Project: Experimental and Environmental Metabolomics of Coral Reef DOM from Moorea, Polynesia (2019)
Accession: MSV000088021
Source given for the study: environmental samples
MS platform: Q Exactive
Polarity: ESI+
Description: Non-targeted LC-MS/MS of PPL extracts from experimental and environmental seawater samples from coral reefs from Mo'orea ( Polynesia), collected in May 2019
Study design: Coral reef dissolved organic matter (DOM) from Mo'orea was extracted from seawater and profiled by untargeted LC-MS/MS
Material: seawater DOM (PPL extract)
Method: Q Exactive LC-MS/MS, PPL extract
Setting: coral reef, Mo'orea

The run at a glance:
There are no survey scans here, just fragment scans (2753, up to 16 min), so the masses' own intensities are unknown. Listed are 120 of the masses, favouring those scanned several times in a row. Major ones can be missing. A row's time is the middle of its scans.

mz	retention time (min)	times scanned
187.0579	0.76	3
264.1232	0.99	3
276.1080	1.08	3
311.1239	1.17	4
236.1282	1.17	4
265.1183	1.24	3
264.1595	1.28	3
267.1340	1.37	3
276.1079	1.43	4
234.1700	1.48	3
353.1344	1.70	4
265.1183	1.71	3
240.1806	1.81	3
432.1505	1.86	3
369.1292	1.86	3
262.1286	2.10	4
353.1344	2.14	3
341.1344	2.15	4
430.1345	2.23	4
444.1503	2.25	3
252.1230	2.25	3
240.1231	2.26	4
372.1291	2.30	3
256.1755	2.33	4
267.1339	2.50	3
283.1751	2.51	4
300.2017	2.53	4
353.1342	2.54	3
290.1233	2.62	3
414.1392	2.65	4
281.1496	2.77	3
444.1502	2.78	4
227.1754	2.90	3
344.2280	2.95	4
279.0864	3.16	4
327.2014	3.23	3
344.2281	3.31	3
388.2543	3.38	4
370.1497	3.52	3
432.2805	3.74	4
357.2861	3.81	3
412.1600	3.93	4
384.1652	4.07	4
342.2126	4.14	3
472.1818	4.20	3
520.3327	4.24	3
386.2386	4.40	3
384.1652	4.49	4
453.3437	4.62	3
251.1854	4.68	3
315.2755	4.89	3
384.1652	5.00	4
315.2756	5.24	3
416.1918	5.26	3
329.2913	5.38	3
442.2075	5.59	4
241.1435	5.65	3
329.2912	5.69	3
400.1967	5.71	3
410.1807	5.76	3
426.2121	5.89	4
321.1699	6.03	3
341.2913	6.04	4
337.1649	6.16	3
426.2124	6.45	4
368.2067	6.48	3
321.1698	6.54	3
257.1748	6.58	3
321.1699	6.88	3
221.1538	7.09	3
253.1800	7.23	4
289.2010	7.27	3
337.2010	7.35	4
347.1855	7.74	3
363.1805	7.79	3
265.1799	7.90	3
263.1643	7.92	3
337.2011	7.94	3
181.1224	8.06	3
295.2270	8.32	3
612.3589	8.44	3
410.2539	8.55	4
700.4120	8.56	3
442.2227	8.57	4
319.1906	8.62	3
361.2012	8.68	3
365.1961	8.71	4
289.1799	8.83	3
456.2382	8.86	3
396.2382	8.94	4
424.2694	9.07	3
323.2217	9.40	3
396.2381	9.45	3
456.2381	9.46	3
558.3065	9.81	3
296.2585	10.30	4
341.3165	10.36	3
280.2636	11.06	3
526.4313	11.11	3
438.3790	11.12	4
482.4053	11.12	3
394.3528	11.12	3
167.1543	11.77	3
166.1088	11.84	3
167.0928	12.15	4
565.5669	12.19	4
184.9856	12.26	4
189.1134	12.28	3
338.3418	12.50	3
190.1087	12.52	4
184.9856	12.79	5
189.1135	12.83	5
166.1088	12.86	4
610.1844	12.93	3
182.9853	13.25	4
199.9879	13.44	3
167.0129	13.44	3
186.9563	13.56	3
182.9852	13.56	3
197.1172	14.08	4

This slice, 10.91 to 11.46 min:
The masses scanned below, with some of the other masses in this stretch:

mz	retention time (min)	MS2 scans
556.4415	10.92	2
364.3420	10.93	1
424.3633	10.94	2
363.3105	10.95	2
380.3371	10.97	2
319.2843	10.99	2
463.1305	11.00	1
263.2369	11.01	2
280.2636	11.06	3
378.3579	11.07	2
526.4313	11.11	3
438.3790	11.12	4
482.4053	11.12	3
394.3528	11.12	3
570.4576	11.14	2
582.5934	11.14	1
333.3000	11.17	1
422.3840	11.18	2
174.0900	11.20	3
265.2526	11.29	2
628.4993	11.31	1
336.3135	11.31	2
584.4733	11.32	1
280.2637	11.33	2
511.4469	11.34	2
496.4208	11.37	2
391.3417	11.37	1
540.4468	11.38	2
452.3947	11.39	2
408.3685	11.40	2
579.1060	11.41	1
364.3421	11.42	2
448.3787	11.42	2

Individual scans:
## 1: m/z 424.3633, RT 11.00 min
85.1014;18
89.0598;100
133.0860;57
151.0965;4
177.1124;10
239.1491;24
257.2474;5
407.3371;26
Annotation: Likely Laureth-5, CCCCCCCCCCCCOCCOCCOCCOCCOCCO or a close isomer (C22H46O6, [M+NH4]+). Class: Organooxygen compounds.
Peak formulas, by exact mass:
407.3371 = C22H47O6+ (NH3 lost)
239.1491 = C10H23O6+
151.0965 = C6H15O4+
85.1014 = C6H13+

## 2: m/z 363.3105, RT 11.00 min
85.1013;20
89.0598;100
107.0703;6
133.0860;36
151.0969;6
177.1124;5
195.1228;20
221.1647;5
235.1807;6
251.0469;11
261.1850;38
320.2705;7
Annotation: [M+H]+ of C20H42O5; a weak lead is 3,6,9,12-Tetraoxatetracosan-1-ol, CCCCCCCCCCCCOCCOCCOCCOCCO or something close to it. Class: Organooxygen compounds.
Peak formulas, by exact mass:
195.1228 = C8H19O5+
151.0969 = C6H15O4+
107.0703 = C4H11O3+
85.1013 = C6H13+
Chance of each structure for C20H42O5 [M+H]+:
3,6,9,12-Tetraoxatetracosan-1-ol, CCCCCCCCCCCCOCCOCCOCCOCCO: 0.29
2-[2-[2-[2-(3-methylundecoxy)ethoxy]ethoxy]ethoxy]ethanol, CCCCCCCCC(C)CCOCCOCCOCCOCCO: 0.03
something else: 0.68

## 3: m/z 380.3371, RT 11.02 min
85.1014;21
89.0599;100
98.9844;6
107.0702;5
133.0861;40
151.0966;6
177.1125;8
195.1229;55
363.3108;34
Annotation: Appears at about the same time as scan 2, and the two masses fit one molecule, C20H42O5, as [M+H]+ there and [M+NH4]+ here. Likely 3,6,9,12-Tetraoxatetracosan-1-ol, CCCCCCCCCCCCOCCOCCOCCOCCO or a close isomer (C20H42O5, [M+NH4]+).
Peak formulas, by exact mass:
363.3108 = C20H43O5+ (NH3 lost)
195.1229 = C8H19O5+
151.0966 = C6H15O4+
107.0702 = C4H11O3+
85.1014 = C6H13+

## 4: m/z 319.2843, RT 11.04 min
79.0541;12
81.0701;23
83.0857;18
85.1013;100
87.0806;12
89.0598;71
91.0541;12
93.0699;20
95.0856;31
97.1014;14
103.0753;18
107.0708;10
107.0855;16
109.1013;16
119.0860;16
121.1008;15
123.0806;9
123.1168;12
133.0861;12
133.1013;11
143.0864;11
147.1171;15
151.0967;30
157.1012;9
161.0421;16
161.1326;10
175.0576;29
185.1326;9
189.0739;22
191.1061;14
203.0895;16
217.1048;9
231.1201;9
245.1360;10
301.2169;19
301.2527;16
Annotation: [M+H]+ of C18H38O4; a weak lead is Triethylene Glycol Monododecyl Ether, CCCCCCCCCCCCOCCOCCOCCO or something close to it.
Peak formulas, by exact mass:
161.1326 = C12H17+
151.0967 = C6H15O4+
147.1171 = C11H15+
133.1013 = C10H13+
123.1168 = C9H15+
123.0806 = C8H11O+
121.1008 = C9H13+
119.0860 = C9H11+
109.1013 = C8H13+
107.0855 = C8H11+
107.0708 = C4H11O3+
103.0753 = C5H11O2+
97.1014 = C7H13+
95.0856 = C7H11+
93.0699 = C7H9+
91.0541 = C7H7+
87.0806 = C5H11O+
85.1013 = C6H13+
83.0857 = C6H11+
81.0701 = C6H9+
79.0541 = C6H7+

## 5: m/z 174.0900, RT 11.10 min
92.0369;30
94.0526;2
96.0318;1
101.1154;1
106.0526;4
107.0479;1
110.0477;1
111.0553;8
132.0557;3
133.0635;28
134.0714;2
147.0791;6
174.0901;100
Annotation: Mass differences fit HCN to 147.0791. By mass alone: 134.0714 C7H8N3+, 132.0557 C7H6N3+. No formula scored well. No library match.

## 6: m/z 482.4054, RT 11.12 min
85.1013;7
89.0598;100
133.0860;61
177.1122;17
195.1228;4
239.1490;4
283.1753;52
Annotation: Ion C25H56NO7+, likely [M+NH4]+ of C25H52O7; structure open. Class: Organooxygen compounds.
Peak formulas, by exact mass:
283.1753 = C12H27O7+
239.1490 = C10H23O6+
195.1228 = C8H19O5+
85.1013 = C6H13+
Chance of each structure for C25H52O7 [M+NH4]+:
CCCCCCCCCCCCCOCCOCCOCCOCCOCCOCCO: 0.27
CCCCCCCCCCCC(C)OCCOCCOCCOCCOCCOCCO (in silico): 0.08
something else: 0.65

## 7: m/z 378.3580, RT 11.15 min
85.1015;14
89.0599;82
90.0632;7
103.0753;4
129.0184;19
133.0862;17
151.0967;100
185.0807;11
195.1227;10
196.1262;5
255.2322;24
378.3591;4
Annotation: Ion C21H48NO4+, likely [M+NH4]+ of C21H44O4; structure open. Class: Organooxygen compounds.
Peak formulas, by exact mass:
378.3591 = precursor
151.0967 = C6H15O4+
103.0753 = C5H11O2+
85.1015 = C6H13+
Chance of each structure for C21H44O4 [M+NH4]+:
2-[2-(2-pentadecoxyethoxy)ethoxy]ethanol, CCCCCCCCCCCCCCCOCCOCCOCCO: 0.51
something else: 0.49

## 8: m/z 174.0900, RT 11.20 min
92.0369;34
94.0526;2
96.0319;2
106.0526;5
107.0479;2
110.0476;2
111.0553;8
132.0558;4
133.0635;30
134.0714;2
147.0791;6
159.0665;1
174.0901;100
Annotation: Mass differences fit HCN to 147.0791. By mass alone: 134.0714 C7H8N3+, 132.0558 C7H6N3+. No formula scored well. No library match.

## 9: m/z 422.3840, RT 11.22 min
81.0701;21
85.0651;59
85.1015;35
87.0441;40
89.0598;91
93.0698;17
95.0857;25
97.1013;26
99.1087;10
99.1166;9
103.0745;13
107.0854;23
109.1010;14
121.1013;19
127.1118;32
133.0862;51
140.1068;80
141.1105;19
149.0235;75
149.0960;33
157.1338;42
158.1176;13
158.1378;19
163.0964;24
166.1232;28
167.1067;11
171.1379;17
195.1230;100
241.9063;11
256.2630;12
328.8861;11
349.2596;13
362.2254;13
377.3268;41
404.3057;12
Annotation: Best ion formula, uncertain: C23H52NO5+. A better scan would help confirm this.
Peak formulas, by exact mass:
377.3268 = C21H45O5+ (C2H7N lost)
195.1230 = C8H19O5+
171.1379 = C10H19O2+
167.1067 = C10H15O2+
166.1232 = C10H16NO+
163.0964 = C7H15O4+
158.1176 = C8H16NO2+
149.0960 = C10H13O+
127.1118 = C8H15O+
121.1013 = C9H13+
109.1010 = C8H13+
107.0854 = C8H11+
103.0745 = C5H11O2+
99.1166 = C7H15+
97.1013 = C7H13+
95.0857 = C7H11+
93.0698 = C7H9+
87.0441 = C4H7O2+
85.1015 = C6H13+
85.0651 = C5H9O+
81.0701 = C6H9+

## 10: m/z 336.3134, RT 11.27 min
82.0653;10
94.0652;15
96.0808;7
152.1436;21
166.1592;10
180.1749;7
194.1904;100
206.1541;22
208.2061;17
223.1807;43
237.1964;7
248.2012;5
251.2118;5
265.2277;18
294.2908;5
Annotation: By mass alone: 96.0808 C6H10N+, 94.0652 C6H8N+, 82.0653 C5H8N+. No formula scored well. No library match.

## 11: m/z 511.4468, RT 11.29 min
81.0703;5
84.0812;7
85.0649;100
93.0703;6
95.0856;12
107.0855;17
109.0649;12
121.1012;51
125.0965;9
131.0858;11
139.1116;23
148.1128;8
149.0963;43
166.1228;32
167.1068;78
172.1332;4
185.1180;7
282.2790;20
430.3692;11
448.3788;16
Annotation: Best ion formula, uncertain: C30H59N2O4+.
Peak formulas, by exact mass:
448.3788 = C28H50NO3+
430.3692 = C28H48NO2+
282.2790 = C18H36NO+
185.1180 = C10H17O3+
172.1332 = C9H18NO2+
167.1068 = C10H15O2+
166.1228 = C10H16NO+
149.0963 = C10H13O+
148.1128 = C10H14N+
139.1116 = C9H15O+
131.0858 = C10H11+
125.0965 = C8H13O+
121.1012 = C9H13+
109.0649 = C7H9O+
107.0855 = C8H11+
95.0856 = C7H11+
93.0703 = C7H9+
85.0649 = C5H9O+
84.0812 = C5H10N+
81.0703 = C6H9+

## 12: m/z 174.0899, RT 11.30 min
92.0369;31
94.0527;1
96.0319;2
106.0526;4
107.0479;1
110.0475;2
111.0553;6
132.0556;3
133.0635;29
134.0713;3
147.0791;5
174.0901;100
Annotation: Mass differences fit HCN to 147.0791. By mass alone: 134.0713 C7H8N3+, 132.0556 C7H6N3+. No formula scored well. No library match.

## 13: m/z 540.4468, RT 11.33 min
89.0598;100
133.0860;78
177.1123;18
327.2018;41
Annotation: [M+NH4]+ of C28H58O8; a weak lead is CCCCCCCCCCCCCCOCCOCCOCCOCCOCCOCCOCCO or something close to it. Class: Organooxygen compounds.
Peak formulas, by exact mass:
327.2018 = C14H31O8+

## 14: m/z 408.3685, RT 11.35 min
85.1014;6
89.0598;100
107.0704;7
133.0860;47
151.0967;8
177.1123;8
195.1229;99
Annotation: [M+NH4]+ of C22H46O5; a weak lead is 2-[2-[2-(2-tetradecoxyethoxy)ethoxy]ethoxy]ethanol, CCCCCCCCCCCCCCOCCOCCOCCOCCO or something close to it. Class: Organooxygen compounds.
Peak formulas, by exact mass:
195.1229 = C8H19O5+
151.0967 = C6H15O4+
107.0704 = C4H11O3+
85.1014 = C6H13+

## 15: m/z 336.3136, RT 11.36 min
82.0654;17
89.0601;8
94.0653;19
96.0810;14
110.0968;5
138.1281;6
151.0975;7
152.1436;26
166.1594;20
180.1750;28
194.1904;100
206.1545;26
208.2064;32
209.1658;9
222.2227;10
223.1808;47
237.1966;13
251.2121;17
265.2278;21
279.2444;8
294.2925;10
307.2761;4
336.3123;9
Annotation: By mass alone: 151.0975 C7H11N4+, 96.0810 C6H10N+, 94.0653 C6H8N+, 89.0601 C4H9O2+, 82.0654 C5H8N+. No formula scored well. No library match.

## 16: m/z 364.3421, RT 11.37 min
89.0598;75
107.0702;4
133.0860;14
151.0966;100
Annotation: [M+NH4]+ of C20H42O4; a weak lead is 2-[2-(2-tetradecoxyethoxy)ethoxy]ethanol, CCCCCCCCCCCCCCOCCOCCOCCO or something close to it. Class: Organooxygen compounds.
Peak formulas, by exact mass:
151.0966 = C6H15O4+
107.0702 = C4H11O3+

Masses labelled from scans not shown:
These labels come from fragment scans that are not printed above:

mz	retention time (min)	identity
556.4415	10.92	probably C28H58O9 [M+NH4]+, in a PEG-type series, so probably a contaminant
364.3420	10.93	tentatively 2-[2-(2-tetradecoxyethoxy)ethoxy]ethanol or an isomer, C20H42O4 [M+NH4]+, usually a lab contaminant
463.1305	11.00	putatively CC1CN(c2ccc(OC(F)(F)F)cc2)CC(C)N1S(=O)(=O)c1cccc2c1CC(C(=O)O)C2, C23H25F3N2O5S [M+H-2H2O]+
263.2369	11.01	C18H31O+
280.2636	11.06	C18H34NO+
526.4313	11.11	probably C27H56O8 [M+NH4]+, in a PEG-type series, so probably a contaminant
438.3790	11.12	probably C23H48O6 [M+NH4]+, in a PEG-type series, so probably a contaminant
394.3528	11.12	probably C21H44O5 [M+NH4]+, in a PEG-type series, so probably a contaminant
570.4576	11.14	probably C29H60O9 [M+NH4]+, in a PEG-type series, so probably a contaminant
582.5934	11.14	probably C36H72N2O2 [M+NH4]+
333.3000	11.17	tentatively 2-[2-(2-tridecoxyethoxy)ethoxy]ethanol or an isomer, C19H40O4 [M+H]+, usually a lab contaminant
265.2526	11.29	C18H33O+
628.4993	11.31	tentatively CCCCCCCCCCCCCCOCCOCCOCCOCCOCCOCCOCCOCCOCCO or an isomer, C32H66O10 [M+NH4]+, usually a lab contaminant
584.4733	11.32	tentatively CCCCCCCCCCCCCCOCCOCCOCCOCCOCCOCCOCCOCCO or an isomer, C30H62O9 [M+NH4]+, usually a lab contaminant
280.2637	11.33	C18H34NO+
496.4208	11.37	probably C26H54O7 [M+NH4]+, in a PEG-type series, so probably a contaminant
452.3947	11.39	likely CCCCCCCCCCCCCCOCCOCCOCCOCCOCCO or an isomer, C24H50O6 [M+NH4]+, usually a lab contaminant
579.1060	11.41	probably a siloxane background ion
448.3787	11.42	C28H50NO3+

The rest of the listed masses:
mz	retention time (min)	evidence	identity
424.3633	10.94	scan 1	likely Laureth-5 or an isomer, C22H46O6 [M+NH4]+, usually a lab contaminant
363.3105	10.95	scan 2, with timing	probably [M+H]+ of the molecule that gives 380.3371 (likely 3,6,9,12-Tetraoxatetracosan-1-ol or an isomer), usually a lab contaminant
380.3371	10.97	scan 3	likely 3,6,9,12-Tetraoxatetracosan-1-ol or an isomer, C20H42O5 [M+NH4]+, usually a lab contaminant
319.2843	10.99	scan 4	tentatively Triethylene Glycol Monododecyl Ether or an isomer, C18H38O4 [M+H]+, usually a lab contaminant
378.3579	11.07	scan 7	probably C21H44O4 [M+NH4]+
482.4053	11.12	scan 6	probably C25H52O7 [M+NH4]+, in a PEG-type series, so probably a contaminant
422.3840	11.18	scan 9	tentatively C23H52NO5+
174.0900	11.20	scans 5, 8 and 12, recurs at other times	unknown (perhaps background, or a peak's tail)
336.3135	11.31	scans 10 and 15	unknown
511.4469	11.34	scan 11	tentatively C30H59N2O4+
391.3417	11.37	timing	probably [M+H]+ of the molecule that gives 408.3685 (C22H46O5), usually a lab contaminant
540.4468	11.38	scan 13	tentatively CCCCCCCCCCCCCCOCCOCCOCCOCCOCCOCCOCCO or an isomer, C28H58O8 [M+NH4]+, usually a lab contaminant
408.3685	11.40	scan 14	tentatively 2-[2-[2-(2-tetradecoxyethoxy)ethoxy]ethoxy]ethanol or an isomer, C22H46O5 [M+NH4]+, usually a lab contaminant
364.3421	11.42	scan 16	tentatively 2-[2-(2-tetradecoxyethoxy)ethoxy]ethanol or an isomer, C20H42O4 [M+NH4]+, usually a lab contaminant

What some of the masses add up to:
- At 10.97 min, 2 masses probably come from one molecule, likely 3,6,9,12-Tetraoxatetracosan-1-ol or an isomer (C20H42O5), usually a lab contaminant: 380.3371 [M+NH4]+ and 363.3105 [M+H]+.
- At 11.40 min, 2 masses probably come from one molecule, tentatively 2-[2-[2-(2-tetradecoxyethoxy)ethoxy]ethoxy]ethanol or an isomer (C22H46O5), usually a lab contaminant: 408.3685 [M+NH4]+ and 391.3417 [M+H]+.